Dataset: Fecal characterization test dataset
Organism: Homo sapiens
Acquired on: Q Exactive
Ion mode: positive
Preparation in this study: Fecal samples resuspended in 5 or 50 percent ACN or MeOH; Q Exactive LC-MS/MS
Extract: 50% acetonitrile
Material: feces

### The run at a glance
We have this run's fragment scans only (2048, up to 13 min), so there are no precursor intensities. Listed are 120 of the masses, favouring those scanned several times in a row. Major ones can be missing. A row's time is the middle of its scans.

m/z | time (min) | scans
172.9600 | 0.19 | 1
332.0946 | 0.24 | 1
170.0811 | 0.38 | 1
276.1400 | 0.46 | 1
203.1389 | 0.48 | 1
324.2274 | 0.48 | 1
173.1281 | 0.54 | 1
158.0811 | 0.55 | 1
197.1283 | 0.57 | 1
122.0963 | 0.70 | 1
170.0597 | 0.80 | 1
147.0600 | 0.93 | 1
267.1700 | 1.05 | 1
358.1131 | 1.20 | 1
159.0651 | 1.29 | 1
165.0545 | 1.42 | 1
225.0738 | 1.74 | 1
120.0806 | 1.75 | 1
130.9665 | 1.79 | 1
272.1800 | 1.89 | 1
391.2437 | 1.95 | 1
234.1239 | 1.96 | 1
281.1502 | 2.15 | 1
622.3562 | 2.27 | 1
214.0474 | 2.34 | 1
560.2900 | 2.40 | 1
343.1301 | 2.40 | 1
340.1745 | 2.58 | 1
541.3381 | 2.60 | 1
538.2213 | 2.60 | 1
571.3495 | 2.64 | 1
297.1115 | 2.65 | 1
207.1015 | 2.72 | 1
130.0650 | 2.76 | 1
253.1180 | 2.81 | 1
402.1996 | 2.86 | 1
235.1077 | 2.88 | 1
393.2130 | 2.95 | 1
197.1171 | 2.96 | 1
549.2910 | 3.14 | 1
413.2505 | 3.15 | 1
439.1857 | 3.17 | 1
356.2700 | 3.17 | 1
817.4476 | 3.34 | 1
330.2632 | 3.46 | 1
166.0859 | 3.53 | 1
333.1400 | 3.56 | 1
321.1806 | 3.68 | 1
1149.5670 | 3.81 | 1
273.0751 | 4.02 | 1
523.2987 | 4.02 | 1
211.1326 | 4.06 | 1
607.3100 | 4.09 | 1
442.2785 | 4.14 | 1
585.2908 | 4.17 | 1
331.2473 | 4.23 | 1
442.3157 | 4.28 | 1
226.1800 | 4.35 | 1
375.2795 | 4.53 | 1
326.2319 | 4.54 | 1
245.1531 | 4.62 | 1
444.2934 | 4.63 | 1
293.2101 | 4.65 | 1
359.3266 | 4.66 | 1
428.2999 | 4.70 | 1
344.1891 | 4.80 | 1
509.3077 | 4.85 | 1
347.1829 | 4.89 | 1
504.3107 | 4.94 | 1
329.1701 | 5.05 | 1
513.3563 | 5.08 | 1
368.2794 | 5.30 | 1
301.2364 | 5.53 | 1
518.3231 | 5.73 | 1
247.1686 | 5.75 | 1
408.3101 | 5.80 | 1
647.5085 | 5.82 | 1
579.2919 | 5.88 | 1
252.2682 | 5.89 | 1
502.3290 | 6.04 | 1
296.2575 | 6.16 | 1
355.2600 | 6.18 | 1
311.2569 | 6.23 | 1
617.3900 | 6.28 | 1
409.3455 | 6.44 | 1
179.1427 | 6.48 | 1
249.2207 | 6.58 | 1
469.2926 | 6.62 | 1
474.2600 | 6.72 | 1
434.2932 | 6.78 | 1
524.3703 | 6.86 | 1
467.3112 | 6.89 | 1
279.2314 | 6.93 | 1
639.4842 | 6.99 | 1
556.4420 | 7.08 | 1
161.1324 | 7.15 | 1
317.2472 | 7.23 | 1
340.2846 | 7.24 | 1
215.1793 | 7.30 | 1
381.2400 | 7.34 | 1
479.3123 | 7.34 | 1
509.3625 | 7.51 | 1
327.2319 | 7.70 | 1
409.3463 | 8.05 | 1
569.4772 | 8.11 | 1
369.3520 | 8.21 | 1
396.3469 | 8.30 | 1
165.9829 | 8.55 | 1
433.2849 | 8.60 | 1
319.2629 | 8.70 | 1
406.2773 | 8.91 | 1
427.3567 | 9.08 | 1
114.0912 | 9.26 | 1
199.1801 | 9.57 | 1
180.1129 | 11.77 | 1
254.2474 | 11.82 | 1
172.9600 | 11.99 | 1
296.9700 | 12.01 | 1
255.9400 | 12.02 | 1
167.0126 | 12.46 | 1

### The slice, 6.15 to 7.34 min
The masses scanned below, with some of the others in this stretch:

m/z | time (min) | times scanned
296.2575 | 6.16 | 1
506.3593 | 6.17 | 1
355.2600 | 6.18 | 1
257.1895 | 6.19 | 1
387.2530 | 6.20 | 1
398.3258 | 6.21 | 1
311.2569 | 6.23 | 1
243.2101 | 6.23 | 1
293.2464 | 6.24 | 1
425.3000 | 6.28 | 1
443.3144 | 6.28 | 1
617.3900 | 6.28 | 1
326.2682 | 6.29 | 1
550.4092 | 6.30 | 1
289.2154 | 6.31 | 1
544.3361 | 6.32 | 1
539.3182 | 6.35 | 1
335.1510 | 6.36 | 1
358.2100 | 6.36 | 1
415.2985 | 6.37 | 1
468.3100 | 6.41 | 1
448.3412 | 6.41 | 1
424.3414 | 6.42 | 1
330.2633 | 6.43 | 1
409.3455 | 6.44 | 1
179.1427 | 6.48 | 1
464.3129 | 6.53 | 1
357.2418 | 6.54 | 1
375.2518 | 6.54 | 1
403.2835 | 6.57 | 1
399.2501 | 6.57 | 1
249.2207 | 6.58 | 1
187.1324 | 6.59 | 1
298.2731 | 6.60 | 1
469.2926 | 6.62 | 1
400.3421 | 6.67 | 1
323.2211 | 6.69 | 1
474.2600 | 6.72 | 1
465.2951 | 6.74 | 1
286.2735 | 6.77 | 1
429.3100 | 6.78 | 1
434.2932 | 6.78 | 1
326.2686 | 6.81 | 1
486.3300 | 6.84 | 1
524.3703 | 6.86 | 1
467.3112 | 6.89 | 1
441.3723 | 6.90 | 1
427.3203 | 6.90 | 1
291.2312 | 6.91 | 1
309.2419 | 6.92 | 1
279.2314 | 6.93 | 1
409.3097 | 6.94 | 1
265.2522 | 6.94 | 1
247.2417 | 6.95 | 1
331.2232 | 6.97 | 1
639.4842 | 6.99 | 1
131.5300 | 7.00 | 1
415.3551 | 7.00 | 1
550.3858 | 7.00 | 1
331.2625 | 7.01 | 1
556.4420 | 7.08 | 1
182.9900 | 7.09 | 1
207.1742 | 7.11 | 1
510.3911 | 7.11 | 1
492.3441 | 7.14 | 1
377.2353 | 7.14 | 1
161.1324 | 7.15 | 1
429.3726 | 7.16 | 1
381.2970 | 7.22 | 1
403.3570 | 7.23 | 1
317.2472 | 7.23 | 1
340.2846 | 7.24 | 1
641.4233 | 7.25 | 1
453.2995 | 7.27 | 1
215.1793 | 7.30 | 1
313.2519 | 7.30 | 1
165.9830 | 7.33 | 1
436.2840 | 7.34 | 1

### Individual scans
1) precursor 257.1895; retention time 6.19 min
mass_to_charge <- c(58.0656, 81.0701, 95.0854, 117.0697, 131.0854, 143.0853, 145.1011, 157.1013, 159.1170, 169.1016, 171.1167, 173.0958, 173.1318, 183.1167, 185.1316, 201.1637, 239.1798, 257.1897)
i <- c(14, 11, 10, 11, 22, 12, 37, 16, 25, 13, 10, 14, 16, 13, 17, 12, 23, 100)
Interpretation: Composition C18H25O+; not identified further.
Peaks: 81.0701: C6H9+ loss of C12H16O | 95.0854: C7H11+ loss of C11H14O | 117.0697: C9H9+ loss of C9H16O | 131.0854: C10H11+ loss of C8H14O | 143.0853: C11H11+ loss of C7H14O | 145.1011: C11H13+ loss of C7H12O | 157.1013: C12H13+ loss of C6H12O | 159.1170: C12H15+ loss of C6H10O | 169.1016: C13H13+ loss of C5H12O | 171.1167: C13H15+ loss of C5H10O | 173.0958: C12H13O+ loss of C6H12 | 173.1318: C13H17+ loss of C5H8O | 183.1167: C14H15+ loss of C4H10O | 185.1316: C14H17+ loss of C4H8O | 201.1637: C15H21+ loss of C3H4O | 239.1798: C18H23+ loss of H2O | 257.1897: C18H25O+ (precursor)

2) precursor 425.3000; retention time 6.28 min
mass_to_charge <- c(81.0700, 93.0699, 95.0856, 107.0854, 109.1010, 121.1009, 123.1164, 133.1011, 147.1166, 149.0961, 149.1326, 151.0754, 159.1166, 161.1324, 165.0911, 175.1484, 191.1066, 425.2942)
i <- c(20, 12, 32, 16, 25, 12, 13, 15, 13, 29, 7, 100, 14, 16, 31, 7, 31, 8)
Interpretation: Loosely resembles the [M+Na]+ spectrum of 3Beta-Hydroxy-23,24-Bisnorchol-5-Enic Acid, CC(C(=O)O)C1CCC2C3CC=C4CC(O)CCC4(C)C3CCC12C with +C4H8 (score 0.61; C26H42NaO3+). Fragments with one fitting formula: 161.1324 C12H17+, 159.1166 C12H15+, 149.1326 C11H17+, 149.0961 C10H13O+, 147.1166 C11H15+, 133.1011 C10H13+, 123.1164 C9H15+, 121.1009 C9H13+, 109.1010 C8H13+, 107.0854 C8H11+, 95.0856 C7H11+, 93.0699 C7H9+, 81.0700 C6H9+.

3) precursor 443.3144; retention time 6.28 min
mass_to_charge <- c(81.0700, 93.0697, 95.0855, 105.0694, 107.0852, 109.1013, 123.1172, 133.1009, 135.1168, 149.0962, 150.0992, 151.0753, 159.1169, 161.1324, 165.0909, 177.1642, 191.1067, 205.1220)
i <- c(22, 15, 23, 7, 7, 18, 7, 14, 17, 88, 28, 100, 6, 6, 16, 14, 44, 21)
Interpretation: Likely formula C28H42O4 ([M+H]+, ion C28H43O4+). Likely class: Prenol lipids.
Peaks: 81.0700: C6H9+ | 93.0697: C7H9+ | 95.0855: C7H11+ | 105.0694: C8H9+ | 107.0852: C8H11+ | 109.1013: C8H13+ | 123.1172: C9H15+ | 133.1009: C10H13+ | 135.1168: C10H15+ | 149.0962: C10H13O+ | 151.0753: C9H11O2+ | 159.1169: C12H15+ | 161.1324: C12H17+ | 165.0909: C10H13O2+ | 177.1642: C13H21+ | 191.1067: C12H15O2+ | 205.1220: C13H17O2+

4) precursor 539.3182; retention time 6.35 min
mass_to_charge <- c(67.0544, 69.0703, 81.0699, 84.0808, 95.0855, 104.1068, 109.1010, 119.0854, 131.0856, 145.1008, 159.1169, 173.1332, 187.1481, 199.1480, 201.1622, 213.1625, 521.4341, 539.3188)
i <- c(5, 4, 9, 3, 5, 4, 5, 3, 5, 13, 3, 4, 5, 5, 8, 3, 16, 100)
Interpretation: Fragments with one fitting formula: 173.1332 C13H17+, 159.1169 C12H15+, 145.1008 C11H13+, 131.0856 C10H11+, 119.0854 C9H11+, 109.1010 C8H13+, 104.1068 C5H14NO+, 95.0855 C7H11+, 84.0808 C5H10N+, 81.0699 C6H9+, 69.0703 C5H9+, 67.0544 C5H7+. Often a marker: 104.1068 (choline), 84.0808 (lysine or pipecolate immonium); isomers are possible.

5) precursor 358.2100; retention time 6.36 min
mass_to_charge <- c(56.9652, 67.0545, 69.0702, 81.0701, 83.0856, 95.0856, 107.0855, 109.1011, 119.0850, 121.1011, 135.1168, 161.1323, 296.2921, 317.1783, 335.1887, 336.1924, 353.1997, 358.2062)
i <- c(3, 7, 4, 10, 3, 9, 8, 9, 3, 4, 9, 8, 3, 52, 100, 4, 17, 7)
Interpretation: Fragments with one fitting formula: 161.1323 C12H17+, 135.1168 C10H15+, 109.1011 C8H13+, 107.0855 C8H11+, 95.0856 C7H11+, 81.0701 C6H9+, 67.0545 C5H7+.

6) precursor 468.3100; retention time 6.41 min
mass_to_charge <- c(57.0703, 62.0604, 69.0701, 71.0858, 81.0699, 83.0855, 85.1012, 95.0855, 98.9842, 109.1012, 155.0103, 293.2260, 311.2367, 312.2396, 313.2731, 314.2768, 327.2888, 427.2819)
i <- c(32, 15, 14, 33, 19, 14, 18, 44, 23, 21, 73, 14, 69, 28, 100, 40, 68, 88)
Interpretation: Ion formula probably C22H47NO7P+. A better scan would help confirm this.
Peaks: 57.0703: C4H9+ | 62.0604: C2H8NO+ | 69.0701: C5H9+ | 71.0858: C5H11+ | 81.0699: C6H9+ | 83.0855: C6H11+ | 85.1012: C6H13+ | 95.0855: C7H11+ | 98.9842: H4O4P+ | 109.1012: C8H13+ | 155.0103: C3H8O5P+ | 313.2731: C19H37O3+ loss of C3H10NO4P | 327.2888: C20H39O3+ loss of C2H8NO4P | 427.2819: C20H44O7P+ loss of C2H3N

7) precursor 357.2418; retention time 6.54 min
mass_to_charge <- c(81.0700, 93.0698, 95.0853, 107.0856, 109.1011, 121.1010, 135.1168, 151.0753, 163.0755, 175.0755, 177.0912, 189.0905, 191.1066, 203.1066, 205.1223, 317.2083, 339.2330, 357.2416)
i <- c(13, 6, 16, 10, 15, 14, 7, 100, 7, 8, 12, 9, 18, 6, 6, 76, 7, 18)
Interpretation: Composition C23H33O3+; not identified further.
Peaks: 81.0700: C6H9+ | 93.0698: C7H9+ | 95.0853: C7H11+ | 107.0856: C8H11+ | 109.1011: C8H13+ | 121.1010: C9H13+ | 135.1168: C10H15+ | 151.0753: C9H11O2+ | 163.0755: C10H11O2+ loss of C13H22O | 175.0755: C11H11O2+ loss of C12H22O | 177.0912: C11H13O2+ loss of C12H20O | 189.0905: C12H13O2+ loss of C11H20O | 191.1066: C12H15O2+ loss of C11H18O | 203.1066: C13H15O2+ loss of C10H18O | 205.1223: C13H17O2+ loss of C10H16O | 339.2330: C23H31O2+ loss of H2O | 357.2416: C23H33O3+ (precursor)
Structure candidates, most likely first: CC(=CCCC1(C)CCc2cc(O)c(C)c(C)c2O1)CCCC(C)C(=O)O as [M+H-H2O]+, p=21% | COc1cc(C)c2c(c1)CCC(C)(CCC=C(C)CCC=C(C)C=O)O2 as [M+H]+ (in silico), p=6% | other, p=73%

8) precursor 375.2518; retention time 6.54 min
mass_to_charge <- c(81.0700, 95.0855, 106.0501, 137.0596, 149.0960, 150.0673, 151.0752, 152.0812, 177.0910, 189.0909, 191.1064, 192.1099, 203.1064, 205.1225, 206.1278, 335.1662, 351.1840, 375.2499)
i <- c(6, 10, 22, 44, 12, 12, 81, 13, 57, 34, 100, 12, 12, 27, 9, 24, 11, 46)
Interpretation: Composition C23H35O4+; not identified further.
Peaks: 81.0700: C6H9+ | 95.0855: C7H11+ | 137.0596: C8H9O2+ | 149.0960: C10H13O+ | 150.0673: C9H10O2+• | 151.0752: C9H11O2+ | 177.0910: C11H13O2+ loss of C12H22O2 | 189.0909: C12H13O2+ loss of C11H22O2 | 191.1064: C12H15O2+ loss of C11H20O2 | 203.1064: C13H15O2+ loss of C10H20O2 | 205.1225: C13H17O2+ loss of C10H18O2 | 375.2499: C23H35O4+ (precursor)

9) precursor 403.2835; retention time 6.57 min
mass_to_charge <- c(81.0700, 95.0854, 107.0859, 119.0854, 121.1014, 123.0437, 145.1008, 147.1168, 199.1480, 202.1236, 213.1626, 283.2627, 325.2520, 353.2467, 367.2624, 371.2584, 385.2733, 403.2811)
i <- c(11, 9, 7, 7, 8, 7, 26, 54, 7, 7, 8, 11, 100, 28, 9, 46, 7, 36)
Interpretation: Composition C25H39O4+; not identified further. Likely class: Steroids and steroid derivatives.
Peaks: 81.0700: C6H9+ | 95.0854: C7H11+ | 107.0859: C8H11+ | 119.0854: C9H11+ | 121.1014: C9H13+ | 123.0437: C7H7O2+ | 145.1008: C11H13+ | 147.1168: C11H15+ | 199.1480: C15H19+ | 283.2627: C18H35O2+ loss of C7H4O2 | 325.2520: C23H33O+ loss of C2H6O3 | 353.2467: C24H33O2+ | 367.2624: C25H35O2+ loss of 2 H2O | 371.2584: C24H35O3+ loss of CH4O | 385.2733: C25H37O3+ loss of H2O | 403.2811: C25H39O4+ (precursor)

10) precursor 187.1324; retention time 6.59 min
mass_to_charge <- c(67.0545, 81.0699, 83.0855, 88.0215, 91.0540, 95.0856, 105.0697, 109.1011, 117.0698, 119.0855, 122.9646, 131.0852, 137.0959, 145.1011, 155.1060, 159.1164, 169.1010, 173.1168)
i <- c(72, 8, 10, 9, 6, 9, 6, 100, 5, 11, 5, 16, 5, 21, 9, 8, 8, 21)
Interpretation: Likely formula C10H18O3 ([M+H]+, ion C10H19O3+).
Peaks: 67.0545: C5H7+ loss of C5H12O3 | 81.0699: C6H9+ loss of C4H10O3 | 83.0855: C6H11+ loss of C4H8O3 | 91.0540: C7H7+ | 95.0856: C7H11+ loss of C3H8O3 | 105.0697: C8H9+ | 109.1011: C8H13+ loss of C2H6O3 | 117.0698: C9H9+ | 119.0855: C9H11+ | 137.0959: C9H13O+ | 155.1060: C9H15O2+ loss of CH4O | 173.1168: C9H17O3+ loss of CH2
Structure candidates for C10H18O3 [M+H]+, most likely first: Methyl 9-oxononanoate, COC(=O)CCCCCCCC=O, p=33% | other, p=67%

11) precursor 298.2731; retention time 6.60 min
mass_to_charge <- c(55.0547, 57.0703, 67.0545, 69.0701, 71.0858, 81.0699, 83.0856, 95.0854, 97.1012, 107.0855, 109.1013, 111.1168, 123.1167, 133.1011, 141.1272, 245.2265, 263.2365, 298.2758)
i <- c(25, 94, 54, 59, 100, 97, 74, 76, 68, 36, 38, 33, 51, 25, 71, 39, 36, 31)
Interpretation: Composition C18H36NO2+; not identified further. Likely class: Fatty Acyls.
Peaks: 55.0547: C4H7+ | 57.0703: C4H9+ | 67.0545: C5H7+ | 69.0701: C5H9+ | 71.0858: C5H11+ | 81.0699: C6H9+ | 83.0856: C6H11+ | 95.0854: C7H11+ | 97.1012: C7H13+ | 107.0855: C8H11+ | 109.1013: C8H13+ loss of C10H23NO2 | 111.1168: C8H15+ loss of C10H21NO2 | 123.1167: C9H15+ loss of C9H21NO2 | 133.1011: C10H13+ | 141.1272: C9H17O+ loss of C9H19NO | 245.2265: C18H29+ loss of 2 H2O + NH3 | 263.2365: C18H31O+ loss of H2O + NH3 | 298.2758: C18H36NO2+ (precursor)

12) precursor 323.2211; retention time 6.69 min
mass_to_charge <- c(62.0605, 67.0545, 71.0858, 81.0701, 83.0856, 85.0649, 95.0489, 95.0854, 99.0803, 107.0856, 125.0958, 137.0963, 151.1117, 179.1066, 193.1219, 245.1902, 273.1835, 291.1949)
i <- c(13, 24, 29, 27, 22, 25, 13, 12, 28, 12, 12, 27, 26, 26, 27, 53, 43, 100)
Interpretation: Likely formula C19H30O4 ([M+H]+, ion C19H31O4+).
Peaks: 67.0545: C5H7+ | 71.0858: C5H11+ | 81.0701: C6H9+ | 83.0856: C6H11+ | 85.0649: C5H9O+ | 95.0489: C6H7O+ | 95.0854: C7H11+ | 99.0803: C6H11O+ | 107.0856: C8H11+ | 125.0958: C8H13O+ loss of C11H18O3 | 137.0963: C9H13O+ loss of C10H18O3 | 151.1117: C10H15O+ loss of C9H16O3 | 179.1066: C11H15O2+ loss of C8H16O2 | 193.1219: C12H17O2+ loss of C7H14O2 | 245.1902: C17H25O+ loss of C2H6O3 | 291.1949: C18H27O3+ loss of CH4O

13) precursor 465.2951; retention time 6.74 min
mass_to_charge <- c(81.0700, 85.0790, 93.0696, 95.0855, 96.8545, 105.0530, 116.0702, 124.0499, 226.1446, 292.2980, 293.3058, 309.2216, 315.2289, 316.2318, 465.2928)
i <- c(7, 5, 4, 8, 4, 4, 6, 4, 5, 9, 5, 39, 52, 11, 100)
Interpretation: Fragments with one fitting formula: 124.0499 C5H6N3O+, 116.0702 C5H10NO2+, 95.0855 C7H11+, 93.0696 C7H9+, 81.0700 C6H9+.

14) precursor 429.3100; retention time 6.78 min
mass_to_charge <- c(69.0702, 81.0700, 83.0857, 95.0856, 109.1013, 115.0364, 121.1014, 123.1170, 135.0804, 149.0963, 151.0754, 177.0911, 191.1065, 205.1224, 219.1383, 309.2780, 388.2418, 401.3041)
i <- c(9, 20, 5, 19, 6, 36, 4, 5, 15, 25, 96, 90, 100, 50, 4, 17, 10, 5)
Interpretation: Fragments with one fitting formula: 149.0963 C10H13O+, 135.0804 C9H11O+, 109.1013 C8H13+, 95.0856 C7H11+, 83.0857 C6H11+, 81.0700 C6H9+, 69.0702 C5H9+.

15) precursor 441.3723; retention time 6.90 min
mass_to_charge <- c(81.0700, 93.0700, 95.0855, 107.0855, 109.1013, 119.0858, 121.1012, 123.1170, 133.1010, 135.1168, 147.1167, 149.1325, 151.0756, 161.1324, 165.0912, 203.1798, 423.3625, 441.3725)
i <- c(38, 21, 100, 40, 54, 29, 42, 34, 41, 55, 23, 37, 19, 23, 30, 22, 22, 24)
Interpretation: Composition C30H49O2+; not identified further. Likely class: Prenol lipids.
Peaks: 81.0700: C6H9+ | 93.0700: C7H9+ | 95.0855: C7H11+ | 107.0855: C8H11+ | 109.1013: C8H13+ | 119.0858: C9H11+ | 121.1012: C9H13+ | 123.1170: C9H15+ | 133.1010: C10H13+ | 135.1168: C10H15+ | 147.1167: C11H15+ | 149.1325: C11H17+ | 151.0756: C9H11O2+ | 161.1324: C12H17+ | 165.0912: C10H13O2+ | 203.1798: C15H23+ | 423.3625: C30H47O+ loss of H2O | 441.3725: C30H49O2+ (precursor)
Structure candidates for C30H48O2 [M+H]+, most likely first: allobetulone, CC1(C)CCC23CCC4(C)C(CCC5C6(C)CCC(=O)C(C)(C)C6CCC54C)C2C1OC3, p=8% | Betulinaldehyde, C=C(C)C1CCC2(C=O)CCC3(C)C(CCC4C5(C)CCC(O)C(C)(C)C5CCC43C)C12, p=4% | CC1(C)CCC23CCC4(C)C(CCC5C6(C)C(=O)CCC(C)(C)C6CCC54C)C2C1OC3, p=4% | C=C(C=O)C1CCC2(C)CCC3(C)C(CCC4C5(C)CCC(O)C(C)(C)C5CCC43C)C12, p=3% | other, p=81%

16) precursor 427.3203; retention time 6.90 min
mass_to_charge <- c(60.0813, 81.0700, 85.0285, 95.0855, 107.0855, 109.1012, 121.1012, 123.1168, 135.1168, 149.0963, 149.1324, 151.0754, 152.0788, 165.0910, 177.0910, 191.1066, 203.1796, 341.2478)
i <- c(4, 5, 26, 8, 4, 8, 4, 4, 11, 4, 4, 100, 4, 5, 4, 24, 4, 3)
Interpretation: Composition C28H43O3+; not identified further. Likely class: Prenol lipids.
Peaks: 81.0700: C6H9+ | 85.0285: C4H5O2+ | 95.0855: C7H11+ | 107.0855: C8H11+ | 109.1012: C8H13+ | 121.1012: C9H13+ | 123.1168: C9H15+ | 135.1168: C10H15+ | 149.0963: C10H13O+ | 151.0754: C9H11O2+ | 165.0910: C10H13O2+ | 191.1066: C12H15O2+ | 203.1796: C15H23+

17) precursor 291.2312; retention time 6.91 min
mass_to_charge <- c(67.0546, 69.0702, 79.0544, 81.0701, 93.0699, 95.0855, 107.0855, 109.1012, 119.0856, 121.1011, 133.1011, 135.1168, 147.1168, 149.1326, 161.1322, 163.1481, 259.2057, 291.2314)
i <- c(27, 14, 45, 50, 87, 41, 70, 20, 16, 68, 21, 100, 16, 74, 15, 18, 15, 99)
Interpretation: Composition C19H31O2+; not identified further. Likely class: Fatty Acyls.
Peaks: 67.0546: C5H7+ | 69.0702: C5H9+ | 79.0544: C6H7+ | 81.0701: C6H9+ | 93.0699: C7H9+ loss of C12H22O2 | 95.0855: C7H11+ loss of C12H20O2 | 107.0855: C8H11+ loss of C11H20O2 | 109.1012: C8H13+ loss of C11H18O2 | 119.0856: C9H11+ loss of C10H20O2 | 121.1011: C9H13+ loss of C10H18O2 | 133.1011: C10H13+ loss of C9H18O2 | 135.1168: C10H15+ loss of C9H16O2 | 147.1168: C11H15+ loss of C8H16O2 | 149.1326: C11H17+ loss of C8H14O2 | 161.1322: C12H17+ loss of C7H14O2 | 163.1481: C12H19+ loss of C7H12O2 | 259.2057: C18H27O+ loss of CH4O | 291.2314: C19H31O2+ (precursor)

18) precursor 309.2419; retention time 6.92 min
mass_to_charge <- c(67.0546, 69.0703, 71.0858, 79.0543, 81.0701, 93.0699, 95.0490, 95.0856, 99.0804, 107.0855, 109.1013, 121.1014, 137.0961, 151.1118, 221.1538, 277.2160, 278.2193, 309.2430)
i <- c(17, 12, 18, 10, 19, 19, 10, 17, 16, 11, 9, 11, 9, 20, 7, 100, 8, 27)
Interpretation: Probably FA 18:3;O methyl ester, C19H32O3, as [M+H]+.
Peaks: 67.0546: C5H7+ | 69.0703: C5H9+ | 71.0858: C5H11+ | 79.0543: C6H7+ | 81.0701: C6H9+ | 93.0699: C7H9+ | 95.0490: C6H7O+ | 95.0856: C7H11+ | 99.0804: C6H11O+ | 107.0855: C8H11+ | 109.1013: C8H13+ | 121.1014: C9H13+ loss of C10H20O3 | 137.0961: C9H13O+ loss of C10H20O2 | 151.1118: C10H15O+ loss of C9H18O2 | 221.1538: C14H21O2+ loss of C5H12O | 277.2160: C18H29O2+ loss of CH4O | 309.2430: C19H33O3+ (precursor)

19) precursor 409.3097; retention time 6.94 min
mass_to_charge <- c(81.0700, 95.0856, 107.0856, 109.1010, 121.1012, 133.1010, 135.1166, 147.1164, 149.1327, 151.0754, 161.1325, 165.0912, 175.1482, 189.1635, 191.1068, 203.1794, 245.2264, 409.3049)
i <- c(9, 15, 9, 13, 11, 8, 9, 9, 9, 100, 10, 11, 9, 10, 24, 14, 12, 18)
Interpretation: Composition C28H41O2+; not identified further. Likely class: Prenol lipids.
Peaks: 81.0700: C6H9+ | 95.0856: C7H11+ | 107.0856: C8H11+ | 109.1010: C8H13+ | 121.1012: C9H13+ | 133.1010: C10H13+ | 135.1166: C10H15+ | 147.1164: C11H15+ | 149.1327: C11H17+ | 151.0754: C9H11O2+ | 161.1325: C12H17+ | 165.0912: C10H13O2+ | 175.1482: C13H19+ | 189.1635: C14H21+ | 191.1068: C12H15O2+ | 203.1794: C15H23+ | 245.2264: C18H29+ loss of C10H12O2

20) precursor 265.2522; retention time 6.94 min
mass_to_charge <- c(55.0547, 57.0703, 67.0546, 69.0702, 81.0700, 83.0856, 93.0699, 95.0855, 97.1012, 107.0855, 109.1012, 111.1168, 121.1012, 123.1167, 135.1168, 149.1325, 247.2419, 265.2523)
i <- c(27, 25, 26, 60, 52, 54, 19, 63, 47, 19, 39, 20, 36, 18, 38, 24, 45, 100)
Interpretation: Composition C18H33O+; not identified further. Likely class: Fatty Acyls.
Peaks: 55.0547: C4H7+ | 57.0703: C4H9+ | 67.0546: C5H7+ loss of C13H26O | 69.0702: C5H9+ loss of C13H24O | 81.0700: C6H9+ loss of C12H24O | 83.0856: C6H11+ loss of C12H22O | 93.0699: C7H9+ loss of C11H24O | 95.0855: C7H11+ loss of C11H22O | 97.1012: C7H13+ loss of C11H20O | 107.0855: C8H11+ loss of C10H22O | 109.1012: C8H13+ loss of C10H20O | 111.1168: C8H15+ loss of C10H18O | 121.1012: C9H13+ loss of C9H20O | 123.1167: C9H15+ loss of C9H18O | 135.1168: C10H15+ loss of C8H18O | 149.1325: C11H17+ loss of C7H16O | 247.2419: C18H31+ loss of H2O | 265.2523: C18H33O+ (precursor)

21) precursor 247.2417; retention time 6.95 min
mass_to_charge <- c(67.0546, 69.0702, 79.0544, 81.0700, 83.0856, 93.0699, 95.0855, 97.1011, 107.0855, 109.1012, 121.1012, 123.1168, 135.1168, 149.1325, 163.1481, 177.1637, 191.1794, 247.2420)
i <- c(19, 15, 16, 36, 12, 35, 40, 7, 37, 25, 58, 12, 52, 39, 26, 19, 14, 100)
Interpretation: Composition C18H31+; not identified further.
Peaks: 67.0546: C5H7+ loss of C13H24 | 69.0702: C5H9+ loss of C13H22 | 79.0544: C6H7+ loss of C12H24 | 81.0700: C6H9+ loss of C12H22 | 83.0856: C6H11+ loss of C12H20 | 93.0699: C7H9+ loss of C11H22 | 95.0855: C7H11+ loss of C11H20 | 97.1011: C7H13+ loss of C11H18 | 107.0855: C8H11+ loss of C10H20 | 109.1012: C8H13+ loss of C10H18 | 121.1012: C9H13+ loss of C9H18 | 123.1168: C9H15+ loss of C9H16 | 135.1168: C10H15+ loss of C8H16 | 149.1325: C11H17+ loss of C7H14 | 163.1481: C12H19+ loss of C6H12 | 177.1637: C13H21+ loss of C5H10 | 191.1794: C14H23+ loss of C4H8 | 247.2420: C18H31+ (precursor)

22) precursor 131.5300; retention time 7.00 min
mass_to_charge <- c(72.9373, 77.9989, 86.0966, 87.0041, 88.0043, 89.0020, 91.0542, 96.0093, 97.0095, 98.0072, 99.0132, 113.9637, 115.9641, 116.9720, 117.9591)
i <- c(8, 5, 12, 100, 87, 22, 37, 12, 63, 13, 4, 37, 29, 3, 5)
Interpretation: No annotation.

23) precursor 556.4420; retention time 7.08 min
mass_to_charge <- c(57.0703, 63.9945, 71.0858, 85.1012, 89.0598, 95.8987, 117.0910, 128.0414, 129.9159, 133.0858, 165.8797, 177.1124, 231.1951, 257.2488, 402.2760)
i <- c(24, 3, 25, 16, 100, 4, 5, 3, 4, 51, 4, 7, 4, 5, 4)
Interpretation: Likely Octaethylene glycol monododecyl ether, CCCCCCCCCCCCOCCOCCOCCOCCOCCOCCOCCOCCO or a close isomer (C28H58O9, [M+NH4]+). Likely class: Organooxygen compounds.
Peaks: 57.0703: C4H9+ | 71.0858: C5H11+ | 85.1012: C6H13+ | 89.0598: C4H9O2+ | 117.0910: C6H13O2+ | 133.0858: C6H13O3+ | 177.1124: C8H17O4+

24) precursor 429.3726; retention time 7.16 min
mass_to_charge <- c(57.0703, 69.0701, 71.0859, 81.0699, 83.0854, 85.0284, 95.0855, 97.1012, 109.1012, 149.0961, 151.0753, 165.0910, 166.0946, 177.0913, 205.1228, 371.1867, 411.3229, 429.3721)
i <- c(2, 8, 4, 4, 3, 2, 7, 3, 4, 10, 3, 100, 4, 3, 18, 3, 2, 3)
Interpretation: Likely formula C29H48O2 ([M+H]+, ion C29H49O2+). Likely class: Prenol lipids.
Peaks: 69.0701: C5H9+ | 95.0855: C7H11+ | 109.1012: C8H13+ | 149.0961: C10H13O+ | 165.0910: C10H13O2+ | 205.1228: C13H17O2+ | 429.3721: C29H49O2+ (precursor)
Structure candidates for C29H48O2 [M+H]+, most likely first: Cc1c(C)c2c(c(C)c1O)CCC(C)(C=CCC(C)CCCC(C)CCCC(C)C)O2, p=29% | CCCCCCCCCCCCCC=CCC1(C)CCc2c(C)c(O)c(C)c(C)c2O1, p=3% | C=C(C)C(CCC(C)CCCC(C)C)CCC1(C)CCc2c(C)c(O)c(C)c(C)c2O1, p=3% | other, p=65%

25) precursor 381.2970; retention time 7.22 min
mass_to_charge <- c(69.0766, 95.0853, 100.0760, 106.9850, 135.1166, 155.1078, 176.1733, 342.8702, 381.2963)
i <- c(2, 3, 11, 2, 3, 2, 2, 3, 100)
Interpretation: Fragments with one fitting formula: 135.1166 C10H15+, 100.0760 C5H10NO+, 95.0853 C7H11+.

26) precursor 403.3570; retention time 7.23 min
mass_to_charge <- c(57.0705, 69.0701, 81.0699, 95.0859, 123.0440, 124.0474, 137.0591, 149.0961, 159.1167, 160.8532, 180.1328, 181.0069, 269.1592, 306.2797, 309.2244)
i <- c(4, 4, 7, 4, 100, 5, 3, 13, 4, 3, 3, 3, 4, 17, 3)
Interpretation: Fragments with one fitting formula: 149.0961 C10H13O+, 123.0440 C7H7O2+, 81.0699 C6H9+.

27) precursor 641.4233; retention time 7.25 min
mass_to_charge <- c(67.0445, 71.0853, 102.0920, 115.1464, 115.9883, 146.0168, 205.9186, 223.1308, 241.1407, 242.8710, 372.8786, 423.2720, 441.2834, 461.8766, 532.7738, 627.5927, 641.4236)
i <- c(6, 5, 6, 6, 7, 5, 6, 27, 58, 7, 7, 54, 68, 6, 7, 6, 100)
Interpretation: Fragments with one fitting formula: 102.0920 C5H12NO+, 71.0853 C5H11+.

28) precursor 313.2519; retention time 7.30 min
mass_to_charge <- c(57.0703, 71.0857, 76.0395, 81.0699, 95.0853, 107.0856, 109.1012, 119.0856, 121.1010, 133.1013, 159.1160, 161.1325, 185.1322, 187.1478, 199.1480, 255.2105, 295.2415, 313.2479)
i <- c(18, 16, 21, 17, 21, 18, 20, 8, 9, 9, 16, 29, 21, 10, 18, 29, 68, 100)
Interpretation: Losses from the precursor: H2O to 295.2415. Fragments with one fitting formula: 161.1325 C12H17+, 133.1013 C10H13+, 121.1010 C9H13+, 119.0856 C9H11+, 109.1012 C8H13+, 107.0856 C8H11+, 95.0853 C7H11+, 81.0699 C6H9+, 76.0395 C2H6NO2+, 71.0857 C5H11+, 57.0703 C4H9+.

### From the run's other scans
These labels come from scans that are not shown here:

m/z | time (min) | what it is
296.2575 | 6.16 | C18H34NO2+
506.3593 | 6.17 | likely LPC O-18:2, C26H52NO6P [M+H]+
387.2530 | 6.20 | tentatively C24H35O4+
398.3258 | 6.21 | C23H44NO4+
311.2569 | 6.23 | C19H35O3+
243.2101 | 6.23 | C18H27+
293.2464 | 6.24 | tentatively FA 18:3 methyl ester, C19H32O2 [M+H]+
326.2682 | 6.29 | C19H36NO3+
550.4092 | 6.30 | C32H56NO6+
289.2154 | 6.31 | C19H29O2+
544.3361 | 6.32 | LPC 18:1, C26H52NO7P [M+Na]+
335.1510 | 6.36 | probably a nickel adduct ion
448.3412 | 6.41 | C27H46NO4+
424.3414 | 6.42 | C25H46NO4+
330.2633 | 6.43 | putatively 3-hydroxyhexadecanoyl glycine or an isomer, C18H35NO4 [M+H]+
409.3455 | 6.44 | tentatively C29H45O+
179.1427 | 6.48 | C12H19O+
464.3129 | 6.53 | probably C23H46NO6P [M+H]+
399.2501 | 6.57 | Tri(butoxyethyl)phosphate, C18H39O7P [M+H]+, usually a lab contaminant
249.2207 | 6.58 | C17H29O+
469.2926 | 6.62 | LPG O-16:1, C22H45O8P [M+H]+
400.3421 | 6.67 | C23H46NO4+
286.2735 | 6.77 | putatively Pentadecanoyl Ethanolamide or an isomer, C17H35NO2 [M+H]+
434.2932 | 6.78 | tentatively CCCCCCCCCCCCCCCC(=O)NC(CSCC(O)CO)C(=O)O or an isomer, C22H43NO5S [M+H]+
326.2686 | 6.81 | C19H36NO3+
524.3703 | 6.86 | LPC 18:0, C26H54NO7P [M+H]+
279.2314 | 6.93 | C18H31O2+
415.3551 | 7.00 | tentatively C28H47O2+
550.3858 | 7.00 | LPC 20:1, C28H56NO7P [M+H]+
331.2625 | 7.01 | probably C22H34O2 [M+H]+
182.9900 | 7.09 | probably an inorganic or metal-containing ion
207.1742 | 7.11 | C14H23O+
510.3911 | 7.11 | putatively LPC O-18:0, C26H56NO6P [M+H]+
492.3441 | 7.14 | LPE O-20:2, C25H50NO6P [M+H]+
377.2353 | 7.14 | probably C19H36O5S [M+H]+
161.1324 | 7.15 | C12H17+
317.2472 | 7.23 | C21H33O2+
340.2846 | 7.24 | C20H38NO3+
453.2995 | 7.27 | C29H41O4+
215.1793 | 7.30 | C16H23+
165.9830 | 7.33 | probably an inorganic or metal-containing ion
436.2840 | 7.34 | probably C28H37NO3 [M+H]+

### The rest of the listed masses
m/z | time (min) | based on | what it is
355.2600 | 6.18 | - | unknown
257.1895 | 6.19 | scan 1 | C18H25O+
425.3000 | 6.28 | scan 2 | unknown
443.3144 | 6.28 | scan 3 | probably C28H42O4 [M+H]+
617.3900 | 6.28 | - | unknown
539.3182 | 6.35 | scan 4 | unknown
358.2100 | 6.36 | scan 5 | unknown
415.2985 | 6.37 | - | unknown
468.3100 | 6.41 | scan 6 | tentatively C22H47NO7P+
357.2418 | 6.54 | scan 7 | C23H33O3+
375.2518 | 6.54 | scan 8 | C23H35O4+
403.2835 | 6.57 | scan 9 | C25H39O4+
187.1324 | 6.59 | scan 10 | probably C10H18O3 [M+H]+
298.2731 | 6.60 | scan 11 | C18H36NO2+
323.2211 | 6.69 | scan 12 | probably C19H30O4 [M+H]+
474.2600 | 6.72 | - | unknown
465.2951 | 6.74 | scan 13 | unknown
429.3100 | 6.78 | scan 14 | unknown
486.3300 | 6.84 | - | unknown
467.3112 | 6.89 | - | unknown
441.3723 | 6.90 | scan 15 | C30H49O2+
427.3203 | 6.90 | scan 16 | C28H43O3+
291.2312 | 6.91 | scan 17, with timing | probably [M+H-H2O]+ of the molecule that gives 309.2419 (likely FA 18:3;O methyl ester)
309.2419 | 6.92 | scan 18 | likely FA 18:3;O methyl ester, C19H32O3 [M+H]+
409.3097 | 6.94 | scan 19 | C28H41O2+
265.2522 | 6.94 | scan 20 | C18H33O+
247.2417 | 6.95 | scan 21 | C18H31+
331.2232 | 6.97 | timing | probably [M+Na]+ of the molecule that gives 309.2419 (likely FA 18:3;O methyl ester)
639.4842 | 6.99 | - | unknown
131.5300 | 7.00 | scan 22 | unknown
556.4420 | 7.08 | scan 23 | likely Octaethylene glycol monododecyl ether or an isomer, C28H58O9 [M+NH4]+, usually a lab contaminant
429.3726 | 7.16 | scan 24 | probably C29H48O2 [M+H]+
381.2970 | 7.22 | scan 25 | unknown
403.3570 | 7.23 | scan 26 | unknown
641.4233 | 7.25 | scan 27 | unknown
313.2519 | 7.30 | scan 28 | unknown

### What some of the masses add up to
- At 6.92 min, 3 masses probably come from one molecule, likely FA 18:3;O methyl ester (C19H32O3): 309.2419 [M+H]+, 331.2232 [M+Na]+ and 291.2312 [M+H-H2O]+.